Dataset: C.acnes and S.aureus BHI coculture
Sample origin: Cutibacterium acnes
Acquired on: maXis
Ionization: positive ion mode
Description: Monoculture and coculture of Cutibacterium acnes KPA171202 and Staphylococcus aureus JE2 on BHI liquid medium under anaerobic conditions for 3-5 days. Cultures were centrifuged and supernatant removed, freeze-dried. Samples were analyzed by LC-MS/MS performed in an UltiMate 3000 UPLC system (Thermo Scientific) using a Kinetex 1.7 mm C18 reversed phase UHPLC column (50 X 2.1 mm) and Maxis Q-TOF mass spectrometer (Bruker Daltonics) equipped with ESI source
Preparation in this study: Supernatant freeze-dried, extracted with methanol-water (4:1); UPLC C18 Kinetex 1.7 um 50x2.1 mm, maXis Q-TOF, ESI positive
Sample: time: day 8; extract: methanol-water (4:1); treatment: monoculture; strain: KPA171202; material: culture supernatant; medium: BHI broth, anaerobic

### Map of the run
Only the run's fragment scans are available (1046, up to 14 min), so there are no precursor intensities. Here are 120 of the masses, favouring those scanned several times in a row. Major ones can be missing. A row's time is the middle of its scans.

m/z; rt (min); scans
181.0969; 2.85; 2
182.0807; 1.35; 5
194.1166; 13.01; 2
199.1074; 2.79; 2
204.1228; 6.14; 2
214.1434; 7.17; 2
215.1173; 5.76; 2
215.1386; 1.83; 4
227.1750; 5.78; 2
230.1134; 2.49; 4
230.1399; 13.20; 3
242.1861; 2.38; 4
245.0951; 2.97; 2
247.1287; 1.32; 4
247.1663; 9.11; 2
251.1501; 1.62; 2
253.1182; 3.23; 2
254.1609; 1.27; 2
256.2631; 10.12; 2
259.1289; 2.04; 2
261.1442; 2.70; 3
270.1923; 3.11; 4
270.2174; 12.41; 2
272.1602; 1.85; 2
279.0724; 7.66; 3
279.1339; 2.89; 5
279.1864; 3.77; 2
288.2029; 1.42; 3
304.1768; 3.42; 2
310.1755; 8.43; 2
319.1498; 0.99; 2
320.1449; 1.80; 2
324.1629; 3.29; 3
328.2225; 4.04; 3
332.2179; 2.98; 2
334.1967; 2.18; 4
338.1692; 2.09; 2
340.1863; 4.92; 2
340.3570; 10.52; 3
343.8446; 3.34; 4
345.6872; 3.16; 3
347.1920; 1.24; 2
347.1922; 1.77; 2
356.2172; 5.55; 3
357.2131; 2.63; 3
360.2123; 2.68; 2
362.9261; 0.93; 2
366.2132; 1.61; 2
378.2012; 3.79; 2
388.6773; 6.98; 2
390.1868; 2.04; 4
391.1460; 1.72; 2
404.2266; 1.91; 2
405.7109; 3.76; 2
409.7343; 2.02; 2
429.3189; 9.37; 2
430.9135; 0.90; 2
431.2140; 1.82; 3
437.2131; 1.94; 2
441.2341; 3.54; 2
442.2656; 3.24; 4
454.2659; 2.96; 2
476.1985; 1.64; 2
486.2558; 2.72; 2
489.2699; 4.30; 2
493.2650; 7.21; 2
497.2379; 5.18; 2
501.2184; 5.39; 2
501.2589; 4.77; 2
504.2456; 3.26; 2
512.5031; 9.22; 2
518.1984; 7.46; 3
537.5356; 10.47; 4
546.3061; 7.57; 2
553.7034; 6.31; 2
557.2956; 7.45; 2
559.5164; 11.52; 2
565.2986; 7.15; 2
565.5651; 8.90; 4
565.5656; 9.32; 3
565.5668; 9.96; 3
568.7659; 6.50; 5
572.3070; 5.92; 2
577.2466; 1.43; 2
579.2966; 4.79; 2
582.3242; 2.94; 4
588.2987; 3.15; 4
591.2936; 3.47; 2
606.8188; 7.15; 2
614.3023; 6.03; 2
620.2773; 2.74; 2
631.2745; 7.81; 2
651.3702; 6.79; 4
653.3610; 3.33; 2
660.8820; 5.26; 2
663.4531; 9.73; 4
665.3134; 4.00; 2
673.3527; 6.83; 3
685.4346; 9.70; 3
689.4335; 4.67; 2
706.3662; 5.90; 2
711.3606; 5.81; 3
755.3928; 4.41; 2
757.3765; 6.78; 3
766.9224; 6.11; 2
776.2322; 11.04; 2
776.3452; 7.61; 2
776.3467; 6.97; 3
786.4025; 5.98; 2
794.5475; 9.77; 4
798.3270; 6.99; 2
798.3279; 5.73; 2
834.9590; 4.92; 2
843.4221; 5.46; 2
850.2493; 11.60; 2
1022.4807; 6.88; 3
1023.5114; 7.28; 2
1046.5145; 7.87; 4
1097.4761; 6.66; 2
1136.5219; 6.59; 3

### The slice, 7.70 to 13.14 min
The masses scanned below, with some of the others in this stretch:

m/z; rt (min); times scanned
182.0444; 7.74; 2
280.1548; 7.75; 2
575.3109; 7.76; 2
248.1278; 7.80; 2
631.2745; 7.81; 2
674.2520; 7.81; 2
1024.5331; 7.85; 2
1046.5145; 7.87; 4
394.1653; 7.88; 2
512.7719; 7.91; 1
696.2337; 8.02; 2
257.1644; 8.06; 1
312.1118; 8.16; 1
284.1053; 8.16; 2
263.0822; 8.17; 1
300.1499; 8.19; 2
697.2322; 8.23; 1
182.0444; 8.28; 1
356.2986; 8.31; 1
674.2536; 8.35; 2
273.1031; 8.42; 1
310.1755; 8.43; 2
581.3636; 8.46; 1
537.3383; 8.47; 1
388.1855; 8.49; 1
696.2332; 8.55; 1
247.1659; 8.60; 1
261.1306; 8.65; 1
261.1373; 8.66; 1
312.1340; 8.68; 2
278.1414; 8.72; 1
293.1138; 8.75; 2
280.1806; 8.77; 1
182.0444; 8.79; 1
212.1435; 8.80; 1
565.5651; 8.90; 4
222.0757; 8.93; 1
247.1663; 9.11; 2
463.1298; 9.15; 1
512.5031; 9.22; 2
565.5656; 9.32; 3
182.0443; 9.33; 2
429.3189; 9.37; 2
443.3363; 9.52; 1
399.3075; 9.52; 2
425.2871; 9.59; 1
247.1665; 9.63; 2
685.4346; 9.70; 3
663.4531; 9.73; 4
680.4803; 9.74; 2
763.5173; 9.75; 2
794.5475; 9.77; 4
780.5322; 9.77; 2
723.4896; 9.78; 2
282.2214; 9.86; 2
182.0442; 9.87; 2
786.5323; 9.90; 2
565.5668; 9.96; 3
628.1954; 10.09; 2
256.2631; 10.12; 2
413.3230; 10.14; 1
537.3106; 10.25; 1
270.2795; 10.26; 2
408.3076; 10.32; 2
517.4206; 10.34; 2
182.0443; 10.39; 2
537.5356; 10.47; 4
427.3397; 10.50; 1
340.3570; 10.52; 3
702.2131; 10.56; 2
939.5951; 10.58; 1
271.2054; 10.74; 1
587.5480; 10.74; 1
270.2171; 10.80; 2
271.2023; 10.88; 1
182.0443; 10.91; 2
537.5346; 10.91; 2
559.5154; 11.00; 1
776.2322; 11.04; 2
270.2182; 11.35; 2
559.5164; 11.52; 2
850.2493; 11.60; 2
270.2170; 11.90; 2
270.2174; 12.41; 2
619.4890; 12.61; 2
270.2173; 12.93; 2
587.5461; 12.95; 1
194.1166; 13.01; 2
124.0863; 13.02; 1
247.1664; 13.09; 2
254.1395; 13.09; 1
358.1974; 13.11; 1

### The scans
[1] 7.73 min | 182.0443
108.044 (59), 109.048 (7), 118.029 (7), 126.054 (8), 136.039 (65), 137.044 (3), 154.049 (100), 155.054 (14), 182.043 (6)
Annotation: C8H8NO4+; most likely C8H7NO4 as [M+H]+. No structure assigned. Estimated probability 0.94.
Peak formulas, by exact mass:
- 182.043 C8H8NO4+ precursor
- 154.049 C7H8NO3+ loss of CO
- 136.039 C7H6NO2+ loss of CH2O2
- 126.054 C6H8NO2+ loss of C2O2
- 108.044 C6H6NO+ loss of C2H2O3

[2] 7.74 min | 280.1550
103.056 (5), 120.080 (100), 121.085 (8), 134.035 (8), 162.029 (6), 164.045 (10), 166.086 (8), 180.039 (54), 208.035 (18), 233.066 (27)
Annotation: Ion formula C15H22NO4+; adduct and structure open. Estimated probability 0.95. Class: Carboxylic acids and derivatives.
Peak formulas, by exact mass:
- 166.086 C9H12NO2+
- 120.080 C8H10N+

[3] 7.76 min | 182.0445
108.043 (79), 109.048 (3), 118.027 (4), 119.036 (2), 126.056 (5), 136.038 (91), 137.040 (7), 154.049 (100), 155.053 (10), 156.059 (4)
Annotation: C8H8NO4+; most likely C8H7NO4 as [M+H]+. No structure assigned. Estimated probability 0.94.
Peak formulas, by exact mass:
- 154.049 C7H8NO3+ loss of CO
- 136.038 C7H6NO2+ loss of CH2O2
- 108.043 C6H6NO+ loss of C2H2O3

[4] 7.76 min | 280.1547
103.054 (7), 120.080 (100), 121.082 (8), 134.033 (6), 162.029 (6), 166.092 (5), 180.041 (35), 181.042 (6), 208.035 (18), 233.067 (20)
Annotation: Ion formula C15H22NO4+; adduct and structure open. Estimated probability 0.95. Class: Carboxylic acids and derivatives.
Peak formulas, by exact mass:
- 180.041 C9H8O4+•
- 120.080 C8H10N+
- 103.054 C8H7+

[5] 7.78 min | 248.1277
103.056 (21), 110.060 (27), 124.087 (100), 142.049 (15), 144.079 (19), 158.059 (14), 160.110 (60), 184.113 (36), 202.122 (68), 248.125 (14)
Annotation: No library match. No confident formula. Losses from the precursor: CH2O2 to 202.122. Fragments with one fitting formula: 142.049 C6H8NO3+.

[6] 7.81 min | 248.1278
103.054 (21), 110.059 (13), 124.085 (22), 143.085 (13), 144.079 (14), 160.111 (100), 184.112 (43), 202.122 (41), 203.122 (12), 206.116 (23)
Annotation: C14H18NO3+; most likely C14H17NO3 as [M+H]+. No structure assigned. Estimated probability 0.96.
Peak formulas, by exact mass:
- 206.116 C12H16NO2+ loss of C2H2O
- 202.122 C13H16NO+ loss of CH2O2
- 184.112 C13H14N+ loss of CH2O2 + H2O
- 160.111 C11H14N+ loss of C3H4O3
- 143.085 C11H11+
- 110.059 C6H8NO+
- 103.054 C8H7+
Possible structures for C14H17NO3 [M+H]+ (probability):
- 45% 2-(4-oxopent-2-en-2-ylamino)-3-phenylpropanoic acid, CC(=O)C=C(C)NC(Cc1ccccc1)C(=O)O
- 55% other

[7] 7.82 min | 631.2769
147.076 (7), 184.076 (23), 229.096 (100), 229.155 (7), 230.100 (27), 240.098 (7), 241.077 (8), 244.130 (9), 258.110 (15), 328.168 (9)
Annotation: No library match. No confident formula. Fragments with one fitting formula: 147.076 C5H11N2O3+.

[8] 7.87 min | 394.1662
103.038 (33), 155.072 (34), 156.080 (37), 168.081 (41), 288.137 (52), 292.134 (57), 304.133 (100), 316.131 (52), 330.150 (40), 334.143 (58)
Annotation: Ion formula probably C23H24NO5+. Estimated probability 0.68.
Peak formulas, by exact mass:
- 334.143 C21H20NO3+ loss of C2H4O2
- 316.131 C21H18NO2+ loss of C2H6O3
- 304.133 C20H18NO2+ loss of C3H6O3
- 288.137 C20H18NO+
- 168.081 C12H10N+
- 156.080 C11H10N+
- 155.072 C11H9N+•
- 103.038 C4H7O3+

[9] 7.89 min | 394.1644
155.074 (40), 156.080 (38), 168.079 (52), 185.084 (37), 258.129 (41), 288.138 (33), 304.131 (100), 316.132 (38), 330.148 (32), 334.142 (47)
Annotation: Ion formula probably C23H24NO5+. Estimated probability 0.79.
Peak formulas, by exact mass:
- 334.142 C21H20NO3+ loss of C2H4O2
- 330.148 C22H20NO2+ loss of CH2O2 + H2O
- 316.132 C21H18NO2+ loss of C2H6O3
- 304.131 C20H18NO2+ loss of C3H6O3
- 288.138 C20H18NO+
- 168.079 C12H10N+
- 156.080 C11H10N+

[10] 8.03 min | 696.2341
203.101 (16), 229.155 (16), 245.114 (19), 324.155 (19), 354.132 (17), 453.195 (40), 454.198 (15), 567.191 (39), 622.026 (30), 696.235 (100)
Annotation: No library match. No confident formula. Losses from the precursor: C5H7NO3 to 567.191.

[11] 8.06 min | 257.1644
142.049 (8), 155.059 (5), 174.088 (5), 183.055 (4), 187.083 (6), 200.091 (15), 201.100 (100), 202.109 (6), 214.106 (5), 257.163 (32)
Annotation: C16H21N2O+; most likely C16H20N2O as [M+H]+. No structure assigned. Estimated probability 0.81.
Peak formulas, by exact mass:
- 257.163 C16H21N2O+ precursor
- 201.100 C12H13N2O+ loss of C4H8
- 155.059 C10H7N2+

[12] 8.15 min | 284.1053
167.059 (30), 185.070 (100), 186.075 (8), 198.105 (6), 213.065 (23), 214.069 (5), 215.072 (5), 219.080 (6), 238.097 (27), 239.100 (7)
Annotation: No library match. Ranked ion formulas (unconfirmed): C12H18N3O3S+, score 0.10.

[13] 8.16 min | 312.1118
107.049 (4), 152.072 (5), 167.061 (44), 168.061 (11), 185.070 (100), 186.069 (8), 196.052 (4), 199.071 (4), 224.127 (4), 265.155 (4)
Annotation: C20H14N3O+; most likely C20H13N3O as [M+H]+. No structure assigned. A better scan would help confirm this. Estimated probability 0.87.
Peak formulas, by exact mass:
- 185.070 C11H9N2O+
- 167.061 C11H7N2+
Possible structures for C20H13N3O [M+H]+ (probability):
- 40% (1H-Indol-3-yl)(9H-pyrido[3,4-b]indol-1-yl)methanone, O=C(c1c[nH]c2ccccc12)c1nccc2c1[nH]c1ccccc12
- 10% Marinoquinoline F, O=C(c1c[nH]c2ccccc12)c1nc2ccccc2c2cc[nH]c12
- 50% other

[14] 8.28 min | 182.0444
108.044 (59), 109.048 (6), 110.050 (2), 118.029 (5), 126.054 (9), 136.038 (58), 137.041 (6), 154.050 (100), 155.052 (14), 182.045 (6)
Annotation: C8H8NO4+; most likely C8H7NO4 as [M+H]+. No structure assigned. Estimated probability 0.94.
Peak formulas, by exact mass:
- 182.045 C8H8NO4+ precursor
- 154.050 C7H8NO3+ loss of CO
- 136.038 C7H6NO2+ loss of CH2O2
- 126.054 C6H8NO2+ loss of C2O2
- 118.029 C7H4NO+ loss of CH2O2 + H2O
- 108.044 C6H6NO+ loss of C2H2O3

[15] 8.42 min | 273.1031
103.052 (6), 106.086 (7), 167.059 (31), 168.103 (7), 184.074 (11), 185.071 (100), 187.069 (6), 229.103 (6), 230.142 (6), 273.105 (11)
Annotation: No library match. Ranked ion formulas (unconfirmed): C18H13N2O+, score 0.13. Fragments with one fitting formula: 106.086 C4H12NO2+.

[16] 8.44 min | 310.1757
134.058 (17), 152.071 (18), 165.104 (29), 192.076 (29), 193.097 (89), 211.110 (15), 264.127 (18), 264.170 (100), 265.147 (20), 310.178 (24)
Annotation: C15H24N3O4+; most likely C15H23N3O4 as [M+H]+. No structure assigned.

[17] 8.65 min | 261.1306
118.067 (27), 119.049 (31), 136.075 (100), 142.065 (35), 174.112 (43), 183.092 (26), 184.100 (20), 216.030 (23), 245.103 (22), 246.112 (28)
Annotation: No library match. No confident formula. Fragments with one fitting formula: 136.075 C8H10NO+. Possible markers: 136.075 (tyrosine immonium).

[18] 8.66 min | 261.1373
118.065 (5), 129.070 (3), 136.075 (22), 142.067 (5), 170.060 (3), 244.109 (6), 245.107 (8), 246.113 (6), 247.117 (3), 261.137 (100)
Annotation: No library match. Ranked ion formulas (unconfirmed): C10H21N4O2S+, score 0.74. If right, neutral C10H20N4O2S, [M+H]+. If C10H21N4O2S+: fragments: 245.107 C9H17N4O2S+, 142.067 C7H12NS+, 136.075 C8H10NO+, 118.065 C8H8N+. Losses from the precursor: NH3 to 244.109.

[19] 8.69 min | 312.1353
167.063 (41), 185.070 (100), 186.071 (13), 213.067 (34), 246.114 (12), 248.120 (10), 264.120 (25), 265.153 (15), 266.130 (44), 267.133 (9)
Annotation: Ion formula C17H18N3O3+; adduct and structure open. A better scan would help confirm this.

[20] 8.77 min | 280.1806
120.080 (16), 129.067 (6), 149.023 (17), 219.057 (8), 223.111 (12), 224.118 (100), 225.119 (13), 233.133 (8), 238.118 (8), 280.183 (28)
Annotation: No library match. No confident formula. Losses from the precursor: C4H8 to 224.118. Fragments with one fitting formula: 120.080 C8H10N+. Possible markers: 120.080 (phenylalanine immonium).

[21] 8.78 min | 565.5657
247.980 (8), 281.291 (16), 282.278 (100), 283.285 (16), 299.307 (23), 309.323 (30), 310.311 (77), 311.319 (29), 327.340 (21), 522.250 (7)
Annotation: Ion formula probably C36H73N2O2+.

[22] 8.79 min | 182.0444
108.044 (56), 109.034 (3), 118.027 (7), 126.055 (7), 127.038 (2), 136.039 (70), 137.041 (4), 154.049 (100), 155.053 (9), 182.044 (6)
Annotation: C8H8NO4+; most likely C8H7NO4 as [M+H]+. No structure assigned. Estimated probability 0.94.
Peak formulas, by exact mass:
- 182.044 C8H8NO4+ precursor
- 154.049 C7H8NO3+ loss of CO
- 136.039 C7H6NO2+ loss of CH2O2
- 126.055 C6H8NO2+ loss of C2O2
- 108.044 C6H6NO+ loss of C2H2O3

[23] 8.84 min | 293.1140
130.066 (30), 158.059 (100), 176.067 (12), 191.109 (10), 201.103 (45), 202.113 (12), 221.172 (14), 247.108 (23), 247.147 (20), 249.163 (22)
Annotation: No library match. No confident formula. Losses from the precursor: CH2O2 to 247.108.

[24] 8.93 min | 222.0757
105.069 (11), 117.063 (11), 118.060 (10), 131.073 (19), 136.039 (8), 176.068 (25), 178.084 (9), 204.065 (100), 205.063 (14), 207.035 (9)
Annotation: C11H12NO4+; most likely C11H11NO4 as [M+H]+. No structure assigned. Estimated probability 0.88.
Peak formulas, by exact mass:
- 204.065 C11H10NO3+ loss of H2O
- 136.039 C7H6NO2+ loss of C4H6O2
- 131.073 C9H9N+•
- 105.069 C8H9+

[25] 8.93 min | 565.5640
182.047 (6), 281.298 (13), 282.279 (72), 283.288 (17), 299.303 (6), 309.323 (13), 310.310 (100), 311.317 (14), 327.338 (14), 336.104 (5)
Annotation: Tentatively N-[2-(hexadecanoylamino)ethyl]octadecanamide, CCCCCCCCCCCCCCCCCC(=O)NCCNC(=O)CCCCCCCCCCCCCCC or a related isomer (C36H72N2O2, [M+H]+). A better scan would help confirm this. Estimated probability 0.67.
Peak formulas, by exact mass:
- 310.310 C20H40NO+
- 299.303 C18H39N2O+
- 282.279 C18H36NO+

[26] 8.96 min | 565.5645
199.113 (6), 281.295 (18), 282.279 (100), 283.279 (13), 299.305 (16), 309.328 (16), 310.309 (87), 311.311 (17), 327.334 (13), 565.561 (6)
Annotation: Tentatively N-[2-(hexadecanoylamino)ethyl]octadecanamide, CCCCCCCCCCCCCCCCCC(=O)NCCNC(=O)CCCCCCCCCCCCCCC or a related isomer (C36H72N2O2, [M+H]+). A better scan would help confirm this. Estimated probability 0.67.
Peak formulas, by exact mass:
- 565.561 C36H73N2O2+ precursor
- 327.334 C20H43N2O+
- 310.309 C20H40NO+
- 299.305 C18H39N2O+
- 282.279 C18H36NO+

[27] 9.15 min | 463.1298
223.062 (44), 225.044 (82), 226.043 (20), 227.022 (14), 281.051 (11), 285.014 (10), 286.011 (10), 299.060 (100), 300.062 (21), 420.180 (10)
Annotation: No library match. No confident formula.

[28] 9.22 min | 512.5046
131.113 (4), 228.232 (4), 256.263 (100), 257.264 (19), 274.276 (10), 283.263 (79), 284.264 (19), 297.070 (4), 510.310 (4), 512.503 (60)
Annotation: Ion formula C32H66NO3+; adduct and structure open. Estimated probability 0.99.
Peak formulas, by exact mass:
- 512.503 C32H66NO3+ precursor
- 283.263 C18H35O2+
- 256.263 C16H34NO+
- 228.232 C14H30NO+

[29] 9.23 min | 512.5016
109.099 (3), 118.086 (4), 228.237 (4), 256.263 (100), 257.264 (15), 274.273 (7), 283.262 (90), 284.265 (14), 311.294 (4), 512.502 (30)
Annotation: Ion formula C32H66NO3+; adduct and structure open. Estimated probability 0.94.
Peak formulas, by exact mass:
- 512.502 C32H66NO3+ precursor
- 283.262 C18H35O2+
- 274.273 C16H36NO2+
- 256.263 C16H34NO+
- 118.086 C5H12NO2+

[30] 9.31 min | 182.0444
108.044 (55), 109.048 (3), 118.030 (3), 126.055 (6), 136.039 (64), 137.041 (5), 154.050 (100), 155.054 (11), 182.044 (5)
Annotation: C8H8NO4+; most likely C8H7NO4 as [M+H]+. No structure assigned. Estimated probability 0.94.
Peak formulas, by exact mass:
- 182.044 C8H8NO4+ precursor
- 154.050 C7H8NO3+ loss of CO
- 136.039 C7H6NO2+ loss of CH2O2
- 126.055 C6H8NO2+ loss of C2O2
- 108.044 C6H6NO+ loss of C2H2O3

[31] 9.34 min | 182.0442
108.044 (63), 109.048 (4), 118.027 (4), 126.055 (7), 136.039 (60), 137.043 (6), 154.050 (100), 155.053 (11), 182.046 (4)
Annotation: Ion formula probably C8H8NO4+. This spectrum alone may not be enough to confirm it. Estimated probability 0.81.
Peak formulas, by exact mass:
- 154.050 C7H8NO3+ loss of CO
- 136.039 C7H6NO2+ loss of CH2O2
- 126.055 C6H8NO2+ loss of C2O2
- 108.044 C6H6NO+ loss of C2H2O3

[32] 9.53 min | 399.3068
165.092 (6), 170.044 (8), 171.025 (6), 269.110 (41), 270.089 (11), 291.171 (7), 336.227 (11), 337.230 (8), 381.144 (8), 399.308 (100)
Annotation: Ion formula probably C21H44NaO5+. Another ion of the same compound would help confirm this.

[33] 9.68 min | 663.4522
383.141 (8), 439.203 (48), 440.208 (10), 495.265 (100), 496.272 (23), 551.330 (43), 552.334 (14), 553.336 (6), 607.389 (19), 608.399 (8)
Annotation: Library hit: Tris(2,4-di-tert-butylphenyl)phosphate; C42H63O4P; [M+H]+; CC(C)(C)c1ccc(OP(=O)(Oc2ccc(C(C)(C)C)cc2C(C)(C)C)Oc2ccc(C(C)(C)C)cc2C(C)(C)C)c(C(C)(C)C)c1. Class: Organic acids and derivatives / Organic phosphoric acids and derivatives.
Peak formulas, by exact mass:
- 607.389 C38H56O4P+ loss of C4H8
- 496.272 C30H41O4P+•
- 495.265 C30H40O4P+
- 439.203 C26H32O4P+

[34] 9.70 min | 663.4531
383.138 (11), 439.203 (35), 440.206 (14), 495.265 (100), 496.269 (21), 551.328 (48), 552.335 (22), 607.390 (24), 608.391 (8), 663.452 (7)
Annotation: [M+H]+ of Tris(2,4-di-tert-butylphenyl)phosphate (C42H63O4P); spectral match. CC(C)(C)c1ccc(OP(=O)(Oc2ccc(C(C)(C)C)cc2C(C)(C)C)Oc2ccc(C(C)(C)C)cc2C(C)(C)C)c(C(C)(C)C)c1.
Peak formulas, by exact mass:
- 607.390 C38H56O4P+ loss of C4H8
- 552.335 C34H49O4P+•
- 551.328 C34H48O4P+
- 495.265 C30H40O4P+
- 439.203 C26H32O4P+
- 383.138 C22H24O4P+

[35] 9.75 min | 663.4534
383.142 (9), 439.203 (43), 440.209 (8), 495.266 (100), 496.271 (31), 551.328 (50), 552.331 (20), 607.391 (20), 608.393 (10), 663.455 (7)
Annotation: [M+H]+, C42H63O4P, CC(C)(C)c1ccc(OP(=O)(Oc2ccc(C(C)(C)C)cc2C(C)(C)C)Oc2ccc(C(C)(C)C)cc2C(C)(C)C)c(C(C)(C)C)c1, Tris(2,4-di-tert-butylphenyl)phosphate [level 2]. (Organic phosphoric acids and derivatives).
Peak formulas, by exact mass:
- 663.455 C42H64O4P+ precursor
- 607.391 C38H56O4P+ loss of C4H8
- 551.328 C34H48O4P+

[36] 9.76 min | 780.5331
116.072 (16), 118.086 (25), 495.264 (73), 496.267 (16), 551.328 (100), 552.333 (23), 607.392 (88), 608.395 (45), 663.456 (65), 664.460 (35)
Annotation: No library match. No confident formula. Fragments with one fitting formula: 118.086 C5H12NO2+.

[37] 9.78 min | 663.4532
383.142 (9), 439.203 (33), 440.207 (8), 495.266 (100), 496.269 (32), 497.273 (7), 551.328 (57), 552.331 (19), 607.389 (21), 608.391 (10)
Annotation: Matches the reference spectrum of Tris(2,4-di-tert-butylphenyl)phosphate. Formula C42H63O4P, ion [M+H]+, structure CC(C)(C)c1ccc(OP(=O)(Oc2ccc(C(C)(C)C)cc2C(C)(C)C)Oc2ccc(C(C)(C)C)cc2C(C)(C)C)c(C(C)(C)C)c1.
Peak formulas, by exact mass:
- 607.389 C38H56O4P+ loss of C4H8
- 551.328 C34H48O4P+

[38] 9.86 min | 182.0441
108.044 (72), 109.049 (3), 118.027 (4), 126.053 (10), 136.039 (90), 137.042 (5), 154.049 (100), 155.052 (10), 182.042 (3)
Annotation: C8H8NO4+; most likely C8H7NO4 as [M+H]+. No structure assigned. Estimated probability 0.94.
Peak formulas, by exact mass:
- 182.042 C8H8NO4+ precursor
- 154.049 C7H8NO3+ loss of CO
- 136.039 C7H6NO2+ loss of CH2O2
- 108.044 C6H6NO+ loss of C2H2O3

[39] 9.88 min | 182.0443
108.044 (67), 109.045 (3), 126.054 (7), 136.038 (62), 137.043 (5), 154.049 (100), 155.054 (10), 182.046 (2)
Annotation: C8H8NO4+; most likely C8H7NO4 as [M+H]+. No structure assigned. Estimated probability 0.94.
Peak formulas, by exact mass:
- 182.046 C8H8NO4+ precursor
- 154.049 C7H8NO3+ loss of CO
- 136.038 C7H6NO2+ loss of CH2O2
- 126.054 C6H8NO2+ loss of C2O2
- 108.044 C6H6NO+ loss of C2H2O3

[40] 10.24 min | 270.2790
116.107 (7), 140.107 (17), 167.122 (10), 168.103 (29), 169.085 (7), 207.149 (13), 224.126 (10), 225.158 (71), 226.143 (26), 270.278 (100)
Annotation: Ion formula probably C17H36NO+. Some main peaks are unassigned, so the spectrum may be mixed.

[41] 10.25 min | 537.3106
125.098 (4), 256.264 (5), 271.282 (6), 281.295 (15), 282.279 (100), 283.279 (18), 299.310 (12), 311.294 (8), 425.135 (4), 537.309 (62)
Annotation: Ion formula probably C31H47NaO4P+. Another ion of the same compound would help confirm this. Some main peaks are unassigned, so the spectrum may be mixed.

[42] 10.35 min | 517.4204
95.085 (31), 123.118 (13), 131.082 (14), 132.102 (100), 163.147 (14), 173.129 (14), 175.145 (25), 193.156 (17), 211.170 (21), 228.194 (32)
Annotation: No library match. Ranked ion formulas (unconfirmed): C28H57N2O6+, score 0.15. Fragments with one fitting formula: 163.147 C12H19+, 132.102 C6H14NO2+, 95.085 C7H11+.

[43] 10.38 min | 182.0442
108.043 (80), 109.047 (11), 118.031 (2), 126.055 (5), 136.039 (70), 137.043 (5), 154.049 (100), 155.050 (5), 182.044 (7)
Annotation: C8H8NO4+; most likely C8H7NO4 as [M+H]+. No structure assigned. Estimated probability 0.94.
Peak formulas, by exact mass:
- 182.044 C8H8NO4+ precursor
- 154.049 C7H8NO3+ loss of CO
- 136.039 C7H6NO2+ loss of CH2O2
- 126.055 C6H8NO2+ loss of C2O2
- 108.043 C6H6NO+ loss of C2H2O3

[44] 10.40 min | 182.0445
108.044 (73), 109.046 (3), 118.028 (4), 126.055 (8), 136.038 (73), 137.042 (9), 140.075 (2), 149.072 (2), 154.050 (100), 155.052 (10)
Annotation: Ion formula probably C8H8NO4+. This spectrum alone may not be enough to confirm it. Estimated probability 0.81.
Peak formulas, by exact mass:
- 154.050 C7H8NO3+ loss of CO
- 136.038 C7H6NO2+ loss of CH2O2
- 126.055 C6H8NO2+ loss of C2O2
- 118.028 C7H4NO+ loss of CH2O2 + H2O
- 108.044 C6H6NO+ loss of C2H2O3

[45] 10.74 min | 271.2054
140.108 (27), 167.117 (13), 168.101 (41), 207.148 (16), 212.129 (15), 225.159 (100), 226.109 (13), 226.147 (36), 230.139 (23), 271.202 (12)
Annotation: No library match. No confident formula. Losses from the precursor: C2H7N to 226.147.

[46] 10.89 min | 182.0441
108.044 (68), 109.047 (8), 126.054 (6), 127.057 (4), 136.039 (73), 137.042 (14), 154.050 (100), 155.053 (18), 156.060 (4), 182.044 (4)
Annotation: C8H8NO4+; most likely C8H7NO4 as [M+H]+. No structure assigned. Estimated probability 0.94.
Peak formulas, by exact mass:
- 182.044 C8H8NO4+ precursor
- 154.050 C7H8NO3+ loss of CO
- 136.039 C7H6NO2+ loss of CH2O2
- 126.054 C6H8NO2+ loss of C2O2
- 108.044 C6H6NO+ loss of C2H2O3

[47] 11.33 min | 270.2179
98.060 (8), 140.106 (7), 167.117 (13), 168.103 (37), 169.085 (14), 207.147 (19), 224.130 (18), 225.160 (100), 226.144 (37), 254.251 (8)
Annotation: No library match. No confident formula. Losses from the precursor: C2H7N to 225.160. Fragments with one fitting formula: 167.117 C9H15N2O+, 140.106 C8H14NO+, 98.060 C5H8NO+.

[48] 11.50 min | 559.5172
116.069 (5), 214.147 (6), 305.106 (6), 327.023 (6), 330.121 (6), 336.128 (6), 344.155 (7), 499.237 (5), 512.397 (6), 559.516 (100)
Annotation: Ion formula probably C34H68N2NaO2+. Another ion of the same compound would help confirm this.

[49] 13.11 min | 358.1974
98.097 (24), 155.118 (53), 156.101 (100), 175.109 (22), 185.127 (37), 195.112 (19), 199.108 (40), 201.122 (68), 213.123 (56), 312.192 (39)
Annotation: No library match. Ranked ion formulas (unconfirmed): C16H28N3O6+, score 0.29. Losses from the precursor: CH2O2 to 312.192, C8H13NO5 to 155.118. Fragments with one fitting formula: 156.101 C8H14NO2+, 98.097 C6H12N+.

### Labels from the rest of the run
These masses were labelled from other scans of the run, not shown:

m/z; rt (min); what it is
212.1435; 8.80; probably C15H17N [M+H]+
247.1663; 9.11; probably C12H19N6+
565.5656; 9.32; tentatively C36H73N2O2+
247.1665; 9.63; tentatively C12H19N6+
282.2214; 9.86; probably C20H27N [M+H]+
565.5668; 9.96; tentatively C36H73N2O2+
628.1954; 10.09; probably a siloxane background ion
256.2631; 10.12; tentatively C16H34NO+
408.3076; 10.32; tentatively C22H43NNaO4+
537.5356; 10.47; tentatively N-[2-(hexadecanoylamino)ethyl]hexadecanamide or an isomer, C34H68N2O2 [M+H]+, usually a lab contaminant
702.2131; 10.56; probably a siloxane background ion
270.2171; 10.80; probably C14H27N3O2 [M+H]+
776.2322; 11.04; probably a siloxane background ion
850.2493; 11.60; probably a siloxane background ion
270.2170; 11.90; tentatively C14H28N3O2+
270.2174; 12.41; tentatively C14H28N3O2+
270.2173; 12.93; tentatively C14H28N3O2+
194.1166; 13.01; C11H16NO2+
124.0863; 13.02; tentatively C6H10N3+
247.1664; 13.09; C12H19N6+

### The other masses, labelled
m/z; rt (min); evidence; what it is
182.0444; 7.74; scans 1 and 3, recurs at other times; probably C8H7NO4 [M+H]+ (perhaps background, or a peak's tail)
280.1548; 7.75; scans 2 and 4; C15H22NO4+
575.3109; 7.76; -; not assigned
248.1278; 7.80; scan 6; probably C14H17NO3 [M+H]+
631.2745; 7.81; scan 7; not assigned
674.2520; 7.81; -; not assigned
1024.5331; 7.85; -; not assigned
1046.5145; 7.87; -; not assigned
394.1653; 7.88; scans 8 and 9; tentatively C23H24NO5+
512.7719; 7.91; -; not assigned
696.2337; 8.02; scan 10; not assigned
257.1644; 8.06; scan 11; probably C16H20N2O [M+H]+
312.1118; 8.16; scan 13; probably C20H13N3O [M+H]+
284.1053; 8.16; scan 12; not assigned
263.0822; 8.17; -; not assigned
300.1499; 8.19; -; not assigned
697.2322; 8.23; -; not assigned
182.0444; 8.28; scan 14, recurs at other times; probably C8H7NO4 [M+H]+ (perhaps background, or a peak's tail)
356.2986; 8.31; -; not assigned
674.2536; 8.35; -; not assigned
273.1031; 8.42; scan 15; not assigned
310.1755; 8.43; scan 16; probably C15H23N3O4 [M+H]+
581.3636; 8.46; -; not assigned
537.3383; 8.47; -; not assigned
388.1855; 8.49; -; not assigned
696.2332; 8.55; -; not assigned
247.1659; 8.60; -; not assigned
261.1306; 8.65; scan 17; not assigned
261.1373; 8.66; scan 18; not assigned
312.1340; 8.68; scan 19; probably C17H18N3O3+
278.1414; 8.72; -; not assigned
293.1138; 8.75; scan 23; not assigned
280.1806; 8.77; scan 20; not assigned
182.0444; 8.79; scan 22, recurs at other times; probably C8H7NO4 [M+H]+ (perhaps background, or a peak's tail)
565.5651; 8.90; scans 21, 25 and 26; tentatively N-[2-(hexadecanoylamino)ethyl]octadecanamide or an isomer, C36H72N2O2 [M+H]+, usually a lab contaminant
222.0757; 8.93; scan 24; probably C11H11NO4 [M+H]+
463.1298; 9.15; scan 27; not assigned
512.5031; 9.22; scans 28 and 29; C32H66NO3+
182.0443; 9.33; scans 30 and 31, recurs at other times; probably C8H7NO4 [M+H]+ (perhaps background, or a peak's tail)
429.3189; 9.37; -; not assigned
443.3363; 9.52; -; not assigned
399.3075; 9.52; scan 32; tentatively C21H44NaO5+
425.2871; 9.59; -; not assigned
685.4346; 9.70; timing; probably [M+Na]+ of the molecule that gives 663.4531 (putatively Tris(2,4-di-tert-butylphenyl)phosphate), usually a lab contaminant
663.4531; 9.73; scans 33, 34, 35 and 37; putatively Tris(2,4-di-tert-butylphenyl)phosphate, C42H63O4P [M+H]+, usually a lab contaminant
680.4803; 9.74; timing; probably [M+NH4]+ of the molecule that gives 663.4531 (putatively Tris(2,4-di-tert-butylphenyl)phosphate), usually a lab contaminant
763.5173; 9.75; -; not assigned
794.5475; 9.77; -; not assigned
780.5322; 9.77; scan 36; not assigned
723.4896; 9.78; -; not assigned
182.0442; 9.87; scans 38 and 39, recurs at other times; probably C8H7NO4 [M+H]+ (perhaps background, or a peak's tail)
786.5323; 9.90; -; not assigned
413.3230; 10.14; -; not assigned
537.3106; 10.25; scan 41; tentatively C31H47NaO4P+ (the spectrum may be mixed)
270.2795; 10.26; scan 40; tentatively C17H36NO+ (the spectrum may be mixed)
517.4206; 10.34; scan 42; not assigned
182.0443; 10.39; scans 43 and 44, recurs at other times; probably C8H7NO4 [M+H]+ (perhaps background, or a peak's tail)
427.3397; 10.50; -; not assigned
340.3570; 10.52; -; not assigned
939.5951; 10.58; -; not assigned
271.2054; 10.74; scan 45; not assigned
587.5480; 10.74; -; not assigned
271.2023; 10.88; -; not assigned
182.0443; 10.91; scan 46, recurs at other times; probably C8H7NO4 [M+H]+ (perhaps background, or a peak's tail)
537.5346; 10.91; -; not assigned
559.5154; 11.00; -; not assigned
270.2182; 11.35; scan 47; not assigned
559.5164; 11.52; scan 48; tentatively C34H68N2NaO2+
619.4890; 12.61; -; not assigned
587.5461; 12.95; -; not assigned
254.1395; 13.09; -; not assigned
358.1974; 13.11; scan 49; not assigned

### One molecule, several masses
- At 9.73 min, 3 masses probably come from one molecule, putatively Tris(2,4-di-tert-butylphenyl)phosphate (C42H63O4P), usually a lab contaminant: 663.4531 [M+H]+, 685.4346 [M+Na]+ and 680.4803 [M+NH4]+.